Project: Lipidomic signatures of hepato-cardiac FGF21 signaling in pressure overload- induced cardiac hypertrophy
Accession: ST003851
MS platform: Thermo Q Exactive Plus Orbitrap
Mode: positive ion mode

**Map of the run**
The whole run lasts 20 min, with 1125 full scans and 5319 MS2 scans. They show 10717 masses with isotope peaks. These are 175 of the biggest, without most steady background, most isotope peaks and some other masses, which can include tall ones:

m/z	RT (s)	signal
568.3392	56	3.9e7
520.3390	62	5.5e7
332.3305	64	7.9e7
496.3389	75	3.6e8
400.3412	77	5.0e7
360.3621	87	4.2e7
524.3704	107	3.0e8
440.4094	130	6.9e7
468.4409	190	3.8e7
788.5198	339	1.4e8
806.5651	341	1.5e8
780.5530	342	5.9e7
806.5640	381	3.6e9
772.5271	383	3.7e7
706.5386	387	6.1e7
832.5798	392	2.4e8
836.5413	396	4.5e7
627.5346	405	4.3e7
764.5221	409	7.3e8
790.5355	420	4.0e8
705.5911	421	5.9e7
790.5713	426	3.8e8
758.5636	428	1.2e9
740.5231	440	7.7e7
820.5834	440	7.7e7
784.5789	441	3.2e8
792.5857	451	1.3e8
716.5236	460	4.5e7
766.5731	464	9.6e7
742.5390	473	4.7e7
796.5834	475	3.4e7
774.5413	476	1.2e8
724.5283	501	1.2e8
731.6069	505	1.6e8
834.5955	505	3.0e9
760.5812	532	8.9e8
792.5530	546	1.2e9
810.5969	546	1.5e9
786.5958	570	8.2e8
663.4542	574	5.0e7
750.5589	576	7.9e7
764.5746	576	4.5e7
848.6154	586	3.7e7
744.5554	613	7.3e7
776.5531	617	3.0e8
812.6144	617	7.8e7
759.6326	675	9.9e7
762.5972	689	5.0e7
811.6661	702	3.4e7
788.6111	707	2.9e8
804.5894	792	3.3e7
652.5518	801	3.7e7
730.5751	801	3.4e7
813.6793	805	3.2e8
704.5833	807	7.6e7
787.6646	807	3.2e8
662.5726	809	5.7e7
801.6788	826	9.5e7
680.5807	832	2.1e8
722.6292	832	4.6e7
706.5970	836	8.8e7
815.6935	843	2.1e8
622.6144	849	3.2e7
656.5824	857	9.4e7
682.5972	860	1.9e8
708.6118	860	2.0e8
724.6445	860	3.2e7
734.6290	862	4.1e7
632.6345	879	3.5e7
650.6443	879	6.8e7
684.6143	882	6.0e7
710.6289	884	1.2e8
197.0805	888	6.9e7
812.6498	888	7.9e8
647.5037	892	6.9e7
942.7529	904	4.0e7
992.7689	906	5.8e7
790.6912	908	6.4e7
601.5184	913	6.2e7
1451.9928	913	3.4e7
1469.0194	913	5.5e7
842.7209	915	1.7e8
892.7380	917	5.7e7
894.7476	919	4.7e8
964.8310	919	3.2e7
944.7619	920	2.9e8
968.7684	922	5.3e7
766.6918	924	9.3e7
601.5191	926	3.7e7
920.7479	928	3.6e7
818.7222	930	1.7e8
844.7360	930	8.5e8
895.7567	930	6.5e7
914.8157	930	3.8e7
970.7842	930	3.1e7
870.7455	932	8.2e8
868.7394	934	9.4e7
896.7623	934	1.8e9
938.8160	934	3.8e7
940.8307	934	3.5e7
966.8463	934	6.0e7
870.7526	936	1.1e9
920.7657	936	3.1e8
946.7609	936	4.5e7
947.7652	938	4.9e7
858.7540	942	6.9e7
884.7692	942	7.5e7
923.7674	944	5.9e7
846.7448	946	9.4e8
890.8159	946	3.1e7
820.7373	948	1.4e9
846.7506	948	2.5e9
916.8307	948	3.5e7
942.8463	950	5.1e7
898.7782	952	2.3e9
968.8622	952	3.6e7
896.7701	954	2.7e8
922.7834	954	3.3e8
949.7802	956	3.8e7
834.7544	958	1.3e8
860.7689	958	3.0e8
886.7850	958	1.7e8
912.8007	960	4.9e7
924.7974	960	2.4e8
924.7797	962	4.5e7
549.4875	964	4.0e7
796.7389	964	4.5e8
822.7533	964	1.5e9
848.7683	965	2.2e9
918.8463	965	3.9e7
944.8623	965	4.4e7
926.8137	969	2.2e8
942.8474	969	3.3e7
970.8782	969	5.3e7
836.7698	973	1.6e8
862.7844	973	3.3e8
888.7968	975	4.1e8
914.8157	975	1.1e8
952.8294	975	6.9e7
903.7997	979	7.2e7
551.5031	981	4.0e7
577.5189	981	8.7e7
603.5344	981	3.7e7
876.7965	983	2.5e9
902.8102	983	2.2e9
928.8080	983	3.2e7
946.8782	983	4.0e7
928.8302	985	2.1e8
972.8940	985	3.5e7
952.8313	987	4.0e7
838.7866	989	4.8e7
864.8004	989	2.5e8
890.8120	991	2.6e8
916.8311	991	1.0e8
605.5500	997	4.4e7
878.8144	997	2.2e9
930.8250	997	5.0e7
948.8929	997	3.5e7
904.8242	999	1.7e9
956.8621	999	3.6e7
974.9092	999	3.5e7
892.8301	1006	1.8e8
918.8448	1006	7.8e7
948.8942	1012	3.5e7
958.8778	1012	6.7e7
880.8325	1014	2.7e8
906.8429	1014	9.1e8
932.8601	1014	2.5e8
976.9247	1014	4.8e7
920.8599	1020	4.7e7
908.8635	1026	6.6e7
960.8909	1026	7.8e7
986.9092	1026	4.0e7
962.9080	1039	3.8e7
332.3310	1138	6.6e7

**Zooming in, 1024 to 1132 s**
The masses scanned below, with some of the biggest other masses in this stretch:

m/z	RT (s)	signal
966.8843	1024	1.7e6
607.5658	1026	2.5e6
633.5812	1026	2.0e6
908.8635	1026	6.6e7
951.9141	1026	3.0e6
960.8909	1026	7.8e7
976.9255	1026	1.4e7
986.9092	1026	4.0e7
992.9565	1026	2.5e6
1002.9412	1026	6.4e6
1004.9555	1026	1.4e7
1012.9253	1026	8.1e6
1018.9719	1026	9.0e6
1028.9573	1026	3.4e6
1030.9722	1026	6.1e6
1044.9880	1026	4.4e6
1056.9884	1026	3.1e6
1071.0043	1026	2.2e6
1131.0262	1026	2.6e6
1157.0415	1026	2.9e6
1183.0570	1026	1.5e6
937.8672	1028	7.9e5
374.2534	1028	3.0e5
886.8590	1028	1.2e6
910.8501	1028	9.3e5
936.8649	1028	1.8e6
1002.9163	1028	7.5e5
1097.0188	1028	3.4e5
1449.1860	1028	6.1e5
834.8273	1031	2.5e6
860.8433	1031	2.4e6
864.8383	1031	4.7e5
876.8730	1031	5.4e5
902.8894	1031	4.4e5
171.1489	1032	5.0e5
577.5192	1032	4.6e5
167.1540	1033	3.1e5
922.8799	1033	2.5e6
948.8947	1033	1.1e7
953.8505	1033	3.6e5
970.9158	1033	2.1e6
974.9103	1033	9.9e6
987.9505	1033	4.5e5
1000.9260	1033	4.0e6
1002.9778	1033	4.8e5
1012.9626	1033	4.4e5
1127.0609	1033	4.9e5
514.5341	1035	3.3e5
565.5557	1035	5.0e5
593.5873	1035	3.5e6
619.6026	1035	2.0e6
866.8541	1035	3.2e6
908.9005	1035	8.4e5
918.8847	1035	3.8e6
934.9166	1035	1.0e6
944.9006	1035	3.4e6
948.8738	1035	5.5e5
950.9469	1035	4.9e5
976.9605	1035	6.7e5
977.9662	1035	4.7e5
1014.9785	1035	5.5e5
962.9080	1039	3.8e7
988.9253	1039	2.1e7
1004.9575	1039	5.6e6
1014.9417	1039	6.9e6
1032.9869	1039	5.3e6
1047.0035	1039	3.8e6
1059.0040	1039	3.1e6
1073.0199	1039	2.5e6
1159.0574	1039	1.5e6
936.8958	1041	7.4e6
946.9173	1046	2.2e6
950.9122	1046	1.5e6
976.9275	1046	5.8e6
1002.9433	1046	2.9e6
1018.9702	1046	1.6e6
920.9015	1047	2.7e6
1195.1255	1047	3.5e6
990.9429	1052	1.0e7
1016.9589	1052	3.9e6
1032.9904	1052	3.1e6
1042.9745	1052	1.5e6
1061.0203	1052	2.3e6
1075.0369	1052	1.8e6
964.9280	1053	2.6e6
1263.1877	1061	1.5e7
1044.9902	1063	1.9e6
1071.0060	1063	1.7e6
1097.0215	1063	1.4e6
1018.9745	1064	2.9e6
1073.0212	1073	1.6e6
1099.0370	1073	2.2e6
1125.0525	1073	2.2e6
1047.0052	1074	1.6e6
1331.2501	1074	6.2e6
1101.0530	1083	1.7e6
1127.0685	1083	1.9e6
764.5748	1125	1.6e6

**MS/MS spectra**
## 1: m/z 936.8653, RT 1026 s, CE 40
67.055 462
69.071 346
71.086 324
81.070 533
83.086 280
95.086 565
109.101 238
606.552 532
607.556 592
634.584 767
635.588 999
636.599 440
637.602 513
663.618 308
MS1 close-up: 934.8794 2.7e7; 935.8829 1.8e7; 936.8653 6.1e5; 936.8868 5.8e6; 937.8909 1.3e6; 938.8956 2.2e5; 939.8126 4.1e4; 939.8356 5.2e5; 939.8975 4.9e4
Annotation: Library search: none. No confident formula. By mass alone: 109.101 C8H13+, 95.086 C7H11+, 83.086 C6H11+, 81.070 C6H9+, 71.086 C5H11+, 69.071 C5H9+, 67.055 C5H7+. The spectrum may be mixed.

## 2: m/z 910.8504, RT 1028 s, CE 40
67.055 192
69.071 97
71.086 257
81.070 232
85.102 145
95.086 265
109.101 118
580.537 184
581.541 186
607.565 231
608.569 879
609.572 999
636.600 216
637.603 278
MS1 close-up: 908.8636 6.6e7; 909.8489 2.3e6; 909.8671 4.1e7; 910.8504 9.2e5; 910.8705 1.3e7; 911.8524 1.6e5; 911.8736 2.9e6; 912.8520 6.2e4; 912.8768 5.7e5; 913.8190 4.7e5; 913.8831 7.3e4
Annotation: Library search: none. No confident formula. By mass alone: 109.101 C8H13+, 95.086 C7H11+, 85.102 C6H13+, 81.070 C6H9+, 71.086 C5H11+, 69.071 C5H9+, 67.055 C5H7+. The spectrum may be mixed.

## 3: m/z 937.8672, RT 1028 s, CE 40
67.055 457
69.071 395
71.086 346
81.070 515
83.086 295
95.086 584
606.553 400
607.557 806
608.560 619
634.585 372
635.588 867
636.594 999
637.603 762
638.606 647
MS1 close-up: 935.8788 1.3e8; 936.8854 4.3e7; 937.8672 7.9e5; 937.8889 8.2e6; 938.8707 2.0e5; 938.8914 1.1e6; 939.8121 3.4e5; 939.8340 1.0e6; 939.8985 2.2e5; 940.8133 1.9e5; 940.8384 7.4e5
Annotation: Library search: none. No confident formula. By mass alone: 95.086 C7H11+, 83.086 C6H11+, 81.070 C6H9+, 71.086 C5H11+, 69.071 C5H9+, 67.055 C5H7+. The spectrum may be mixed.

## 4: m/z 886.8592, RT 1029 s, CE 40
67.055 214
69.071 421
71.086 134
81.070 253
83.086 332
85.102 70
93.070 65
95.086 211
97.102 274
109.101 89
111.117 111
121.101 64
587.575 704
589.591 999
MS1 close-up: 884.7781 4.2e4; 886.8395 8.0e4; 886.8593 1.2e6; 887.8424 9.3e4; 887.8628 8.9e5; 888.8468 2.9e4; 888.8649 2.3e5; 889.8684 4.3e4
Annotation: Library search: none. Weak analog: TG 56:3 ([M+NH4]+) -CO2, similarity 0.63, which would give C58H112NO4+. No confident formula. By mass alone: 121.101 C9H13+, 111.117 C8H15+, 109.101 C8H13+, 97.102 C7H13+, 95.086 C7H11+, 93.070 C7H9+, 85.102 C6H13+, 83.086 C6H11+, 81.070 C6H9+, 71.086 C5H11+, 69.071 C5H9+, 67.055 C5H7+.

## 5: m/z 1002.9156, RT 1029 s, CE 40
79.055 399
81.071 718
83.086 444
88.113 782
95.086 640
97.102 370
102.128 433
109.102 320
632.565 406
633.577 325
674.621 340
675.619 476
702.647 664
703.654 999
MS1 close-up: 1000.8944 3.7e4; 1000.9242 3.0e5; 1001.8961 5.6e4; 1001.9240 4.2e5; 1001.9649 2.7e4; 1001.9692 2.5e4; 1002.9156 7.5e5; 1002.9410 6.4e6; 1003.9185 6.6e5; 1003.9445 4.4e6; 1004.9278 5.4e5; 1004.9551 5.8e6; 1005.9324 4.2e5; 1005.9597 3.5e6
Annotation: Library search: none. No confident formula. By mass alone: 109.102 C8H13+, 102.128 C6H16N+, 97.102 C7H13+, 95.086 C7H11+, 88.113 C5H14N+, 83.086 C6H11+, 81.071 C6H9+, 79.055 C6H7+. The spectrum may be mixed.

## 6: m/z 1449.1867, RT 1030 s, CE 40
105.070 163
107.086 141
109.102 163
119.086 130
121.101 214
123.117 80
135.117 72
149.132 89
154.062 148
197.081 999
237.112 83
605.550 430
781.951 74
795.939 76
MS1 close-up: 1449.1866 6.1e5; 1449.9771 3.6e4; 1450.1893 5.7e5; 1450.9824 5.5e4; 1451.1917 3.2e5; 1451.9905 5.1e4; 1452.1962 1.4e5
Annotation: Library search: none. No confident formula. By mass alone: 135.117 C10H15+, 123.117 C9H15+, 121.101 C9H13+, 119.086 C9H11+, 109.102 C8H13+, 107.086 C8H11+, 105.070 C8H9+.

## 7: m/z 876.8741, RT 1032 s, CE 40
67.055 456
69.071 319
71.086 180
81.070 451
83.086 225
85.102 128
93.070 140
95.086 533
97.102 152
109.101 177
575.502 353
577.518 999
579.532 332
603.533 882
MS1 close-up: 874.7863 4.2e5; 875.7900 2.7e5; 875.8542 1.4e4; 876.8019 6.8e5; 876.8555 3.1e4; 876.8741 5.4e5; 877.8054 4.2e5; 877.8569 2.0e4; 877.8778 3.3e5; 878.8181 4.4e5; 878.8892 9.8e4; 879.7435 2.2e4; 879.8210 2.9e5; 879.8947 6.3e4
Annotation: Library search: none. No confident formula. By mass alone: 109.101 C8H13+, 97.102 C7H13+, 95.086 C7H11+, 93.070 C7H9+, 85.102 C6H13+, 83.086 C6H11+, 81.070 C6H9+, 71.086 C5H11+, 69.071 C5H9+, 67.055 C5H7+. The spectrum may be mixed.

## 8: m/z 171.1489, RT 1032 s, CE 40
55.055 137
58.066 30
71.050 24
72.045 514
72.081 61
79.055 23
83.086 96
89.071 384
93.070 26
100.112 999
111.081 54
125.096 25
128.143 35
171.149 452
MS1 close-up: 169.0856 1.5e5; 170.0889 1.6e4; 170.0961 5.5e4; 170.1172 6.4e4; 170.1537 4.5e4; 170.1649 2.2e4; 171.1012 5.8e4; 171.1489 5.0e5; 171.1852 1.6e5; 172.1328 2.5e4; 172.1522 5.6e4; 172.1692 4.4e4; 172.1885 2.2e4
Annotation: Likely formula C9H18N2O ([M+H]+, ion C9H19N2O+).
Peak assignments:
- 55.055: C4H7+
- 72.045: C3H6NO+
- 72.081: C4H10N+
- 83.086: C6H11+
- 89.071: C3H9N2O+
- 100.112: C6H14N+
- 111.081: C7H11O+
- 171.149: C9H19N2O+ precursor

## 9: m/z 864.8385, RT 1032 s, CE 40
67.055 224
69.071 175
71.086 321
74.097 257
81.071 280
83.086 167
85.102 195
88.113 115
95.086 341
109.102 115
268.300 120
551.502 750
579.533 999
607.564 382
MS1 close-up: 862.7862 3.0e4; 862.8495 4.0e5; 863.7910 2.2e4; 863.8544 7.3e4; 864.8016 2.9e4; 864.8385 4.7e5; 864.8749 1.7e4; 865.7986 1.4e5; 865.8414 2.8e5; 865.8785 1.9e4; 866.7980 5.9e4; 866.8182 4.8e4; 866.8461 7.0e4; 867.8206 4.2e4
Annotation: The ion is C55H110NO5+. Likely class: Glycerolipids. A better scan would help confirm this.
Peak assignments:
- 67.055: C5H7+
- 69.071: C5H9+
- 71.086: C5H11+
- 81.071: C6H9+
- 83.086: C6H11+
- 85.102: C6H13+
- 95.086: C7H11+
- 109.102: C8H13+
- 268.300: C18H38N+
- 551.502: C35H67O4+
- 607.564: C39H75O4+

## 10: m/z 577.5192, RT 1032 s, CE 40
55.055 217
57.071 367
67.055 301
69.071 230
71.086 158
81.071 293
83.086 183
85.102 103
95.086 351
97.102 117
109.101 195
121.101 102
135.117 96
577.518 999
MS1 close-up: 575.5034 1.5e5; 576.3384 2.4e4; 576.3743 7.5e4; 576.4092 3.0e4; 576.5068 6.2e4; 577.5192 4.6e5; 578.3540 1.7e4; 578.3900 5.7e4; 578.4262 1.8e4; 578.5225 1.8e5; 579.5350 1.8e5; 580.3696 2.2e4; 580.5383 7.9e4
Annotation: The ion is C37H69O4+. Likely class: Glycerolipids.
Peak assignments:
- 55.055: C4H7+
- 57.071: C4H9+
- 67.055: C5H7+
- 69.071: C5H9+
- 71.086: C5H11+
- 81.071: C6H9+
- 83.086: C6H11+
- 85.102: C6H13+
- 95.086: C7H11+
- 97.102: C7H13+
- 109.101: C8H13+
- 121.101: C9H13+
- 135.117: C10H15+
- 577.518: C37H69O4+ precursor

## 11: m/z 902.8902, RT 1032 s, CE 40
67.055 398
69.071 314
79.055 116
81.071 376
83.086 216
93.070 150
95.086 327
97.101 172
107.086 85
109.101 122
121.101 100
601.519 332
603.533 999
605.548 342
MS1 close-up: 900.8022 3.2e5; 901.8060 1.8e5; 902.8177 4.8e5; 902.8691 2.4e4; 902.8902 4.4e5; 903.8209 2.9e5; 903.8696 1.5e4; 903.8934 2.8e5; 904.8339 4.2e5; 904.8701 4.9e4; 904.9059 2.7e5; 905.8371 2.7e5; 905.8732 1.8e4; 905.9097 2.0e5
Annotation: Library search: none. No confident formula. By mass alone: 121.101 C9H13+, 109.101 C8H13+, 107.086 C8H11+, 97.101 C7H13+, 95.086 C7H11+, 93.070 C7H9+, 83.086 C6H11+, 81.071 C6H9+, 79.055 C6H7+, 69.071 C5H9+, 67.055 C5H7+. The spectrum may be mixed.

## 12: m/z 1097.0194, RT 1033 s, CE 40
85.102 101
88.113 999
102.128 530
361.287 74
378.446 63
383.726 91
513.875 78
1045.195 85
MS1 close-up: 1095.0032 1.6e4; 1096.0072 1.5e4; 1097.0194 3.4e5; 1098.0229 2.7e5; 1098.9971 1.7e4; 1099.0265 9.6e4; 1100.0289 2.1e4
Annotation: Tentative composition C71H134NO6+.
Peak assignments:
- 85.102: C6H13+

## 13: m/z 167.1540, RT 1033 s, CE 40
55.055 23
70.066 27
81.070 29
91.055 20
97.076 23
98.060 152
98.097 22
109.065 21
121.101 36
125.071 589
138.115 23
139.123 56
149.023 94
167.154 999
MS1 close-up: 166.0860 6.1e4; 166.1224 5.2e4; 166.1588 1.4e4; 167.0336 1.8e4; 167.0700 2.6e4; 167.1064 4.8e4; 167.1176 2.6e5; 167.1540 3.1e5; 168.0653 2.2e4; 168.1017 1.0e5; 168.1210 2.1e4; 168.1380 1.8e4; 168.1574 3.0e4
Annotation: Tentative composition C10H19N2+. The spectrum may be mixed.

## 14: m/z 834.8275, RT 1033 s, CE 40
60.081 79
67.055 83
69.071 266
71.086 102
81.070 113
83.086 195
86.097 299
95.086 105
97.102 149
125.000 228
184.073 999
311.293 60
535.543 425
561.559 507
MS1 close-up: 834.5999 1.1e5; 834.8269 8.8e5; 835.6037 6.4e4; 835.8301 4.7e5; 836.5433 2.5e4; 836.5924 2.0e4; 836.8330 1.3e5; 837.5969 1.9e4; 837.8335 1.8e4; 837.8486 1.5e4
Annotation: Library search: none. No confident formula. By mass alone: 97.102 C7H13+, 95.086 C7H11+, 86.097 C5H12N+, 83.086 C6H11+, 81.070 C6H9+, 71.086 C5H11+, 69.071 C5H9+, 67.055 C5H7+, 60.081 C3H10N+.

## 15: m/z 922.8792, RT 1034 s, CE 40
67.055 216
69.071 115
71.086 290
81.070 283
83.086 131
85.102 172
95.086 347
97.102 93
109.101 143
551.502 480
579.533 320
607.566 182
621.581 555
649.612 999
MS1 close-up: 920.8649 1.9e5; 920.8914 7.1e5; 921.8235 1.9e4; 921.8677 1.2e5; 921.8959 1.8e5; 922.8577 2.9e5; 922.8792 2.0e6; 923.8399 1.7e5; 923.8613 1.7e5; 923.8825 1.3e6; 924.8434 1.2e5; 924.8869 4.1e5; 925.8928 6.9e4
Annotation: [M+NH4]+ of TG 55:0, C58H112O6 (rule-based lipid annotation).
Peak assignments:
- 67.055: C5H7+
- 69.071: C5H9+
- 71.086: C5H11+
- 81.070: C6H9+
- 83.086: C6H11+
- 85.102: C6H13+
- 95.086: C7H11+
- 97.102: C7H13+
- 109.101: C8H13+
- 551.502: C35H67O4+
- 579.533: C37H71O4+
- 607.566: C39H75O4+
- 621.581: C40H77O4+
- 649.612: C42H81O4+

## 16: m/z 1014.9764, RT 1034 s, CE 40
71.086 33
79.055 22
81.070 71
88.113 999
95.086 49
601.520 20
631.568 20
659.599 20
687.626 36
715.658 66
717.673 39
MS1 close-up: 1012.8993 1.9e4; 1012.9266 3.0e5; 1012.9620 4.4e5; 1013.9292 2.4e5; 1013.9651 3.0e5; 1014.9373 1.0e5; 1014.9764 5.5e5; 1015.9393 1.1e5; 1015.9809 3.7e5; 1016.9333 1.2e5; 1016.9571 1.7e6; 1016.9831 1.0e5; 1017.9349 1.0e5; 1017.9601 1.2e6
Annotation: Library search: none. No confident formula. By mass alone: 88.113 C5H14N+, 81.070 C6H9+.

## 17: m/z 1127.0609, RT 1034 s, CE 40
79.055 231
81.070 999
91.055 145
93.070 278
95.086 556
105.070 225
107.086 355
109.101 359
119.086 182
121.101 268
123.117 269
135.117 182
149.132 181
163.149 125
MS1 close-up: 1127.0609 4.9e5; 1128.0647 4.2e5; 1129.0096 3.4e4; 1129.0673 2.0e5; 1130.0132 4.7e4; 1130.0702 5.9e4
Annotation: Tentative composition C80H136NO+.
Peak assignments:
- 79.055: C6H7+
- 81.070: C6H9+
- 91.055: C7H7+
- 93.070: C7H9+
- 95.086: C7H11+
- 105.070: C8H9+
- 107.086: C8H11+
- 109.101: C8H13+
- 119.086: C9H11+
- 121.101: C9H13+
- 123.117: C9H15+
- 135.117: C10H15+
- 149.132: C11H17+
- 163.149: C12H19+
Structure candidates for C80H132O [M+NH4]+, most likely first:
- Dolichol-16, CC(C)=CCCC(C)=CCCC(C)=CCCC(C)=CCCC(C)=CCCC(C)=CCCC(C)=CCCC(C)=CCCC(C)=CCCC(C)=CCCC(C)=CCCC(C)=CCCC(C)=CCCC(C)=CCCC(C)=CCCC(C)CCO, p=0.29
- something else, p=0.71

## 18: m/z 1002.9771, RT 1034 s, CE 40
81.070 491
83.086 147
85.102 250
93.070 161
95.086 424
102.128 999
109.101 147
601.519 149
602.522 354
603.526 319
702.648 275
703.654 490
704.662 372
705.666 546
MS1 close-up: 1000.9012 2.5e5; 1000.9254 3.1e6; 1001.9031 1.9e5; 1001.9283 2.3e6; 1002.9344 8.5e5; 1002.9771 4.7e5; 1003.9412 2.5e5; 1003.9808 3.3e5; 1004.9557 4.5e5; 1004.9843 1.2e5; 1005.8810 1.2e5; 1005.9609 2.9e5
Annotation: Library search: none. No confident formula. By mass alone: 109.101 C8H13+, 102.128 C6H16N+, 95.086 C7H11+, 93.070 C7H9+, 85.102 C6H13+, 83.086 C6H11+, 81.070 C6H9+. The spectrum may be mixed.

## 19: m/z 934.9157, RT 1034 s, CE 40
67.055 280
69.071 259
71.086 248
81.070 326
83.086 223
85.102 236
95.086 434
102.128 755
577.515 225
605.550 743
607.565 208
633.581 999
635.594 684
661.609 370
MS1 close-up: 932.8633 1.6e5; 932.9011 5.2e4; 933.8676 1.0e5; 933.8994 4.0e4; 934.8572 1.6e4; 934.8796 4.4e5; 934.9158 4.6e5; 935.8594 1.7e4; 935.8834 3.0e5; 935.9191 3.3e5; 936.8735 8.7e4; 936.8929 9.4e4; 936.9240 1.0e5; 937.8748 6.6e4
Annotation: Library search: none. No confident formula. By mass alone: 102.128 C6H16N+, 95.086 C7H11+, 85.102 C6H13+, 83.086 C6H11+, 81.070 C6H9+, 71.086 C5H11+, 69.071 C5H9+, 67.055 C5H7+. The spectrum may be mixed.

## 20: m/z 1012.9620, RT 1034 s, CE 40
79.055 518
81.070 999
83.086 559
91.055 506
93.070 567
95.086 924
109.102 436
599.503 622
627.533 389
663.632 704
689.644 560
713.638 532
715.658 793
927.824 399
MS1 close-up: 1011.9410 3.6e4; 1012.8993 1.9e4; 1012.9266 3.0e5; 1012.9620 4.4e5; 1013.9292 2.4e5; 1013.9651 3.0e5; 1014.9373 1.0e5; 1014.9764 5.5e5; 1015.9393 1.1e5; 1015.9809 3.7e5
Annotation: Tentative composition C66H126NO5+. Another ion of the same compound would help confirm this.
Peak assignments:
- 79.055: C6H7+
- 81.070: C6H9+
- 83.086: C6H11+
- 91.055: C7H7+
- 93.070: C7H9+
- 95.086: C7H11+
- 109.102: C8H13+
- 663.632: C43H83O4+
- 689.644: C45H85O4+
- 713.638: C46H83NO4+•

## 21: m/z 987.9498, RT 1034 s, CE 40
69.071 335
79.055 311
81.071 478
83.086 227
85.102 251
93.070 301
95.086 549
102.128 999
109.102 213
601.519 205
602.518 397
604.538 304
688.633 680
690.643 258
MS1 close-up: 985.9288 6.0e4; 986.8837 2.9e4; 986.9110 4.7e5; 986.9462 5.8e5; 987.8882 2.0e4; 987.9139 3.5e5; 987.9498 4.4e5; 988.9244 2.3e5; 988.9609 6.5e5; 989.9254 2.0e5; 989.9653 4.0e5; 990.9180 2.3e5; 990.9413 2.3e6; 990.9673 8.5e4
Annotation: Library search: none. No confident formula. By mass alone: 109.102 C8H13+, 102.128 C6H16N+, 95.086 C7H11+, 93.070 C7H9+, 85.102 C6H13+, 83.086 C6H11+, 81.071 C6H9+, 79.055 C6H7+, 69.071 C5H9+.

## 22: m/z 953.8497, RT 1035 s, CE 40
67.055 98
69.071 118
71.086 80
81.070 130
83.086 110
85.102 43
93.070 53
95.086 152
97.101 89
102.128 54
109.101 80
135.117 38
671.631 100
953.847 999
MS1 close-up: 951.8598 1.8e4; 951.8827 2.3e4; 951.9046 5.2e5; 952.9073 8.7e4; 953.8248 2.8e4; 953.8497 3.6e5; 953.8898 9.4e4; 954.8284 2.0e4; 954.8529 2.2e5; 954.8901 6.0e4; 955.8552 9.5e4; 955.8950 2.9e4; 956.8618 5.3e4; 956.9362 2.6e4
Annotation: Tentative composition C60H114NaO6+.
Peak assignments:
- 67.055: C5H7+
- 69.071: C5H9+
- 71.086: C5H11+
- 81.070: C6H9+
- 83.086: C6H11+
- 85.102: C6H13+
- 93.070: C7H9+
- 95.086: C7H11+
- 97.101: C7H13+
- 109.101: C8H13+
- 135.117: C10H15+
- 671.631: C43H84NaO3+
- 953.847: C60H114NaO6+ precursor

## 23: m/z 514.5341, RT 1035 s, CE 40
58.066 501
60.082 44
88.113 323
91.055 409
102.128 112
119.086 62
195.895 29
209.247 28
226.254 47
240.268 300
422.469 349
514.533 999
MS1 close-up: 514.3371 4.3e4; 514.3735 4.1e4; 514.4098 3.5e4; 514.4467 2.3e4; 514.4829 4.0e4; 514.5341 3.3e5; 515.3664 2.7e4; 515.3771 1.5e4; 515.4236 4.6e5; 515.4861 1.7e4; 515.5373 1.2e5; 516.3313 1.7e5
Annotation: Likely formula C36H68N ([M]+, ion C36H68N+). Likely class: Benzene and substituted derivatives.
Peak assignments:
- 58.066: C3H8N+
- 60.082: C3H10N+
- 88.113: C5H14N+
- 91.055: C7H7+
- 102.128: C6H16N+
- 119.086: C9H11+
- 226.254: C15H32N+
- 240.268: C16H34N+
- 514.533: C36H68N+ precursor

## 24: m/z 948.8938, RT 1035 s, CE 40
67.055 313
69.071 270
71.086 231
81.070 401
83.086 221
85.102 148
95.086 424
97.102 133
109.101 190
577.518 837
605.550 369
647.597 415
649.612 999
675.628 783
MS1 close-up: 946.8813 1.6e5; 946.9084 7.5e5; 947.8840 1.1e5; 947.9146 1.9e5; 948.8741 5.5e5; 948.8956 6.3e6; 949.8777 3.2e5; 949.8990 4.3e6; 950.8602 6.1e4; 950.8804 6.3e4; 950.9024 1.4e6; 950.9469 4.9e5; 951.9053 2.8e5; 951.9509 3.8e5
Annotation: The ion is C60H118NO6+. Likely class: Glycerolipids.
Peak assignments:
- 67.055: C5H7+
- 69.071: C5H9+
- 71.086: C5H11+
- 81.070: C6H9+
- 83.086: C6H11+
- 85.102: C6H13+
- 95.086: C7H11+
- 97.102: C7H13+
- 109.101: C8H13+
- 577.518: C37H69O4+
- 605.550: C39H73O4+
- 647.597: C42H79O4+
- 649.612: C42H81O4+
- 675.628: C44H83O4+

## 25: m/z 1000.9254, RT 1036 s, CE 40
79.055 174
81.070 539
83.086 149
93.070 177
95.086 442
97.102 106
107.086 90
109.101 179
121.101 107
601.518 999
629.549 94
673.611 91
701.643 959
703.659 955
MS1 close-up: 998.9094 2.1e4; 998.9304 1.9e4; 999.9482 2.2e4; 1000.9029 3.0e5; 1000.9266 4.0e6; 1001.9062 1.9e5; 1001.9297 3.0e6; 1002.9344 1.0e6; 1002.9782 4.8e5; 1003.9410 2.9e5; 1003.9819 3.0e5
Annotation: [M+NH4]+ of TG 61:3, C64H118O6 (rule-based lipid annotation).
Peak assignments:
- 79.055: C6H7+
- 81.070: C6H9+
- 83.086: C6H11+
- 93.070: C7H9+
- 95.086: C7H11+
- 97.102: C7H13+
- 107.086: C8H11+
- 109.101: C8H13+
- 121.101: C9H13+
- 601.518: C39H69O4+
- 629.549: C41H73O4+
- 701.643: C46H85O4+
- 703.659: C46H87O4+

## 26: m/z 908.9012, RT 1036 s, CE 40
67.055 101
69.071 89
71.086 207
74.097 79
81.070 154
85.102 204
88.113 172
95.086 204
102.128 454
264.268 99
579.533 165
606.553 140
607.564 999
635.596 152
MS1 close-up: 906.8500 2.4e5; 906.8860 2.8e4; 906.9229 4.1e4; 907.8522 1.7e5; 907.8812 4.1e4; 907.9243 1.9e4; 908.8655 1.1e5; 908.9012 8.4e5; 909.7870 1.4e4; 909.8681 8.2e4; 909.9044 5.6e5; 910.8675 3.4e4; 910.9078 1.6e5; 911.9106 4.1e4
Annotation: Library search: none. No confident formula. By mass alone: 102.128 C6H16N+, 95.086 C7H11+, 88.113 C5H14N+, 85.102 C6H13+, 81.070 C6H9+, 74.097 C4H12N+, 71.086 C5H11+, 69.071 C5H9+, 67.055 C5H7+.

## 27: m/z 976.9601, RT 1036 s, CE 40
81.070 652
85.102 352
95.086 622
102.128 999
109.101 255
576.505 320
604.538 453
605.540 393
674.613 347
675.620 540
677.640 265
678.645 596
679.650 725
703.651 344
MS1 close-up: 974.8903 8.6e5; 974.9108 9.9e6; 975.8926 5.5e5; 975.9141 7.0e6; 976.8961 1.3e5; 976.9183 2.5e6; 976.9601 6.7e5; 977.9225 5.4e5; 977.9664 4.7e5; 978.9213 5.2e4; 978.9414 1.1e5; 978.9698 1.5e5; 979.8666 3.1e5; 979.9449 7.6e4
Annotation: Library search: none. No confident formula. By mass alone: 109.101 C8H13+, 102.128 C6H16N+, 95.086 C7H11+, 85.102 C6H13+, 81.070 C6H9+. The spectrum may be mixed.

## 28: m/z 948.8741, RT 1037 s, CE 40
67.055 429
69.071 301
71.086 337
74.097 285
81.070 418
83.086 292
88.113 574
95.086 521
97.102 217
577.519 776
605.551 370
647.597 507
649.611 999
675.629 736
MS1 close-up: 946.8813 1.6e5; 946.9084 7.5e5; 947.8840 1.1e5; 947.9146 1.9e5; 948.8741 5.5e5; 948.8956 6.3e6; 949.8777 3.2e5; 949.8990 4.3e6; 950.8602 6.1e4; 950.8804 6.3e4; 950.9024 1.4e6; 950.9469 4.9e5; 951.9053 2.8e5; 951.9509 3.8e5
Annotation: Tentative composition C60H116NO6+. What was isolated is the M+2 isotope of that ion. The spectrum may be mixed.

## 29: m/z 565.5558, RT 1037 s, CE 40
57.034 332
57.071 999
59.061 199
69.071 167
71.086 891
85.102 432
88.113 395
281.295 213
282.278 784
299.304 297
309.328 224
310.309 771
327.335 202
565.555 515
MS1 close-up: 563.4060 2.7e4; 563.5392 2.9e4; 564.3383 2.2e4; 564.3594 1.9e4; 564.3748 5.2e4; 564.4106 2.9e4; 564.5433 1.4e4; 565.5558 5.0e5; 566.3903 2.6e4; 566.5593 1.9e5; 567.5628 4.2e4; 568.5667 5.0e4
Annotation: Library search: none. No confident formula. By mass alone: 88.113 C5H14N+, 85.102 C6H13+, 71.086 C5H11+, 69.071 C5H9+, 59.061 C2H7N2+, 57.071 C4H9+, 57.034 C3H5O+.

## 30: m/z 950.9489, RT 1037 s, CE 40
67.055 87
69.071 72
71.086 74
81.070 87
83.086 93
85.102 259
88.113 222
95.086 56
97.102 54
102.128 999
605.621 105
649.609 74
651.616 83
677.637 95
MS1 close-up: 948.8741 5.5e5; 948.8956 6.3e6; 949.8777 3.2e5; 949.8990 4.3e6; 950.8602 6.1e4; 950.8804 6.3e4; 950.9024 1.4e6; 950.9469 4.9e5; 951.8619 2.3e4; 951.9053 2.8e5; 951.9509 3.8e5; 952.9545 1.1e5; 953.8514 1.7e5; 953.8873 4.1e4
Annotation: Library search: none. No confident formula. By mass alone: 102.128 C6H16N+, 97.102 C7H13+, 95.086 C7H11+, 88.113 C5H14N+, 85.102 C6H13+, 83.086 C6H11+, 81.070 C6H9+, 71.086 C5H11+, 69.071 C5H9+, 67.055 C5H7+. The spectrum may be mixed.

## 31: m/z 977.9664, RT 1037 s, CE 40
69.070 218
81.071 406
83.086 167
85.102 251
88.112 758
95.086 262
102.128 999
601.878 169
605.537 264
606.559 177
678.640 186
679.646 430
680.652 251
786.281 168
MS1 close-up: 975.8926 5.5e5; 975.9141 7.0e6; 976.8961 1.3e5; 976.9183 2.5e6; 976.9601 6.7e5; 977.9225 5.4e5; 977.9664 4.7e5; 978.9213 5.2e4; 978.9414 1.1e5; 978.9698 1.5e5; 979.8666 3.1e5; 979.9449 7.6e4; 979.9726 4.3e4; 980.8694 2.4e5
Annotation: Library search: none. No confident formula. By mass alone: 102.128 C6H16N+, 95.086 C7H11+, 88.112 C5H14N+, 85.102 C6H13+, 83.086 C6H11+, 81.071 C6H9+, 69.070 C5H9+. The spectrum may be mixed.

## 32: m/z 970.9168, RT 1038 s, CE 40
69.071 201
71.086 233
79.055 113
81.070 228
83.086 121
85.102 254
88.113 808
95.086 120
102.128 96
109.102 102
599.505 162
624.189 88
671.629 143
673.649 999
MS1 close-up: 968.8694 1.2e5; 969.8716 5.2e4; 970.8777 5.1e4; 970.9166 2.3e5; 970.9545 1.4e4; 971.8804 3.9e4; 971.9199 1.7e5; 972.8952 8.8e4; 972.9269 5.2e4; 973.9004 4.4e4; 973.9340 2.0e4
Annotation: Tentative composition C63H120NO5+. Another ion of the same compound would help confirm this.
Peak assignments:
- 69.071: C5H9+
- 71.086: C5H11+
- 79.055: C6H7+
- 81.070: C6H9+
- 83.086: C6H11+
- 85.102: C6H13+
- 88.113: C5H14N+
- 95.086: C7H11+
- 102.128: C6H16N+
- 109.102: C8H13+
- 673.649: C45H85O3+

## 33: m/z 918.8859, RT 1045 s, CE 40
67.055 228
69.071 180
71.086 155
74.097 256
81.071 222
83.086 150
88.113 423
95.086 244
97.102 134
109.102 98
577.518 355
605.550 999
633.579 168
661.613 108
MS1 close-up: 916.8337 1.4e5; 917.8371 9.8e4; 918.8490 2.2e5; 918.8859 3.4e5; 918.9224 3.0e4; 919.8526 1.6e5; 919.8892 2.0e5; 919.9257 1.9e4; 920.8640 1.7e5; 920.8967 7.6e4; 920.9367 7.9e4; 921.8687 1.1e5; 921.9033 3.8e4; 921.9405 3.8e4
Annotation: Tentative composition C59H116NO5+.
Peak assignments:
- 67.055: C5H7+
- 69.071: C5H9+
- 71.086: C5H11+
- 81.071: C6H9+
- 83.086: C6H11+
- 95.086: C7H11+
- 97.102: C7H13+
- 109.102: C8H13+
- 577.518: C37H69O4+
- 605.550: C39H73O4+
- 661.613: C43H81O4+

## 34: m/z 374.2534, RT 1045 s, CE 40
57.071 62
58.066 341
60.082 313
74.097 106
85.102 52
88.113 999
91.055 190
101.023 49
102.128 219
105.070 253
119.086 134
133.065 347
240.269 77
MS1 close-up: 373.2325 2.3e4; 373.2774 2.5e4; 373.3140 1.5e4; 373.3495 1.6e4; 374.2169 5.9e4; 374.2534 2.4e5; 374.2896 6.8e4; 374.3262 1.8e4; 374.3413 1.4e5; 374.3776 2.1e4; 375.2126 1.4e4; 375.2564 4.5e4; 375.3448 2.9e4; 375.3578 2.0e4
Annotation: Tentative composition C19H36NO6+. The spectrum may be mixed.
Peak assignments:
- 57.071: C4H9+
- 58.066: C3H8N+
- 60.082: C3H10N+
- 74.097: C4H12N+
- 85.102: C6H13+
- 88.113: C5H14N+
- 91.055: C7H7+
- 101.023: C4H5O3+
- 102.128: C6H16N+
- 105.070: C8H9+
- 119.086: C9H11+
- 133.065: C9H9O+
- 240.269: C16H34N+

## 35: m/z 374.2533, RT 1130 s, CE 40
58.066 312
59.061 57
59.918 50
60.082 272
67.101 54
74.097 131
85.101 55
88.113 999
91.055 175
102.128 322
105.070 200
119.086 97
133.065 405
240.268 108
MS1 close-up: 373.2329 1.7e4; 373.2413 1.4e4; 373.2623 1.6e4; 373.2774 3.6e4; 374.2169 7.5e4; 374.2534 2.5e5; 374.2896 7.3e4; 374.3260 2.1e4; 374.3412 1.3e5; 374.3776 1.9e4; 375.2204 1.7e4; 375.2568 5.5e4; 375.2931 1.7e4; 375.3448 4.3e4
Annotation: Tentative composition C19H36NO6+. The spectrum may be mixed.
Peak assignments:
- 58.066: C3H8N+
- 60.082: C3H10N+
- 74.097: C4H12N+
- 85.101: C6H13+
- 88.113: C5H14N+
- 91.055: C7H7+
- 102.128: C6H16N+
- 105.070: C8H9+
- 119.086: C9H11+
- 133.065: C9H9O+
- 240.268: C16H34N+

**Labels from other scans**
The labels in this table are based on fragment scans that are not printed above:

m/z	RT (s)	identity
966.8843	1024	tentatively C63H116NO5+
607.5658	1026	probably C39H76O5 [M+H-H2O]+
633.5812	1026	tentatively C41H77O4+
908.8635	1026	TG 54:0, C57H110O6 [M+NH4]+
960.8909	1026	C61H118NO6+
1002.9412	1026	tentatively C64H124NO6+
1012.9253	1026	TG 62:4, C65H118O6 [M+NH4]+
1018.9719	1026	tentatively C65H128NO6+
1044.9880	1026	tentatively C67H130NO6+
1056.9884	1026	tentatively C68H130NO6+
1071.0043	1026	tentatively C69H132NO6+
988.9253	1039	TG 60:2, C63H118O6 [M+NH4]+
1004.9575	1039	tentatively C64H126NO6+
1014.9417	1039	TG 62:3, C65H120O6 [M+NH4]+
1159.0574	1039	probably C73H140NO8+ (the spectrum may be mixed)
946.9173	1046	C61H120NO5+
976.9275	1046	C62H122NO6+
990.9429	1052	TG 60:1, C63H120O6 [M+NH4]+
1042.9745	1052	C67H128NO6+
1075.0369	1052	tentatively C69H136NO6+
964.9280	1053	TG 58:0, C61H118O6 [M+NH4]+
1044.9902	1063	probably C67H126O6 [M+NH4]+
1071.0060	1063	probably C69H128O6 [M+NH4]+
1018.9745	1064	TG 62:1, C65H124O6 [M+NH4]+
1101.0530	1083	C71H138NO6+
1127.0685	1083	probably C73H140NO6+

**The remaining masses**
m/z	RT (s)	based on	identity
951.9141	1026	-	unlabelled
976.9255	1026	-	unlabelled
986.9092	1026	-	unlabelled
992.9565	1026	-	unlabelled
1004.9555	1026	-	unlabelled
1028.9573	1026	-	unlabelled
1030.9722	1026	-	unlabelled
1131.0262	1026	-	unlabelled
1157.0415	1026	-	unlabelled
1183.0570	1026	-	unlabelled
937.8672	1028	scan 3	unlabelled
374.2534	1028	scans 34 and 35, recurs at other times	tentatively C19H36NO6+ (the spectrum may be mixed) (perhaps background, or a peak's tail)
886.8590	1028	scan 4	unlabelled
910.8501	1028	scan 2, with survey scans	probably an isotope peak of 909.8487
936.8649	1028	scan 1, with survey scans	probably an isotope peak of 934.8756
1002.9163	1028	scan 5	unlabelled
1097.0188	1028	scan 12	tentatively C71H134NO6+
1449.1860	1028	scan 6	unlabelled
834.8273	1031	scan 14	unlabelled
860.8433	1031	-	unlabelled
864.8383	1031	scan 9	probably C55H110NO5+
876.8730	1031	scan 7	unlabelled
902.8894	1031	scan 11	unlabelled
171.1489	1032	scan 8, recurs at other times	probably C9H18N2O [M+H]+ (perhaps background, or a peak's tail)
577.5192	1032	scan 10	C37H69O4+
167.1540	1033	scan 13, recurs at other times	tentatively C10H19N2+ (the spectrum may be mixed) (perhaps background, or a peak's tail)
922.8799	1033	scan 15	TG 55:0, C58H112O6 [M+NH4]+
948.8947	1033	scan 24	C60H118NO6+
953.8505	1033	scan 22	tentatively C60H114NaO6+
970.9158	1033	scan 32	tentatively C63H120NO5+
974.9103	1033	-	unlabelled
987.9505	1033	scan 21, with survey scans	probably an isotope peak of 986.9473
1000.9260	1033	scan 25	TG 61:3, C64H118O6 [M+NH4]+
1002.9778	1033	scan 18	unlabelled
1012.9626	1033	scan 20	tentatively C66H126NO5+
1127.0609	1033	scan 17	tentatively C80H136NO+
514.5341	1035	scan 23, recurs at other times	probably C36H68N [M]+ (perhaps background, or a peak's tail)
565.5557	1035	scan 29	unlabelled
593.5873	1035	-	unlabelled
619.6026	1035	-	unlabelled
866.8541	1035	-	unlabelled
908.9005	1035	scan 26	unlabelled
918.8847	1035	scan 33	tentatively C59H116NO5+
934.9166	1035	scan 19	unlabelled
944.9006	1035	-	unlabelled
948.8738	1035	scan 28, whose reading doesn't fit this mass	unlabelled
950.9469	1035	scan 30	unlabelled
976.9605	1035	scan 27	unlabelled
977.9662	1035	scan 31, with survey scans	probably an isotope peak of 976.9605
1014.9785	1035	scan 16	unlabelled
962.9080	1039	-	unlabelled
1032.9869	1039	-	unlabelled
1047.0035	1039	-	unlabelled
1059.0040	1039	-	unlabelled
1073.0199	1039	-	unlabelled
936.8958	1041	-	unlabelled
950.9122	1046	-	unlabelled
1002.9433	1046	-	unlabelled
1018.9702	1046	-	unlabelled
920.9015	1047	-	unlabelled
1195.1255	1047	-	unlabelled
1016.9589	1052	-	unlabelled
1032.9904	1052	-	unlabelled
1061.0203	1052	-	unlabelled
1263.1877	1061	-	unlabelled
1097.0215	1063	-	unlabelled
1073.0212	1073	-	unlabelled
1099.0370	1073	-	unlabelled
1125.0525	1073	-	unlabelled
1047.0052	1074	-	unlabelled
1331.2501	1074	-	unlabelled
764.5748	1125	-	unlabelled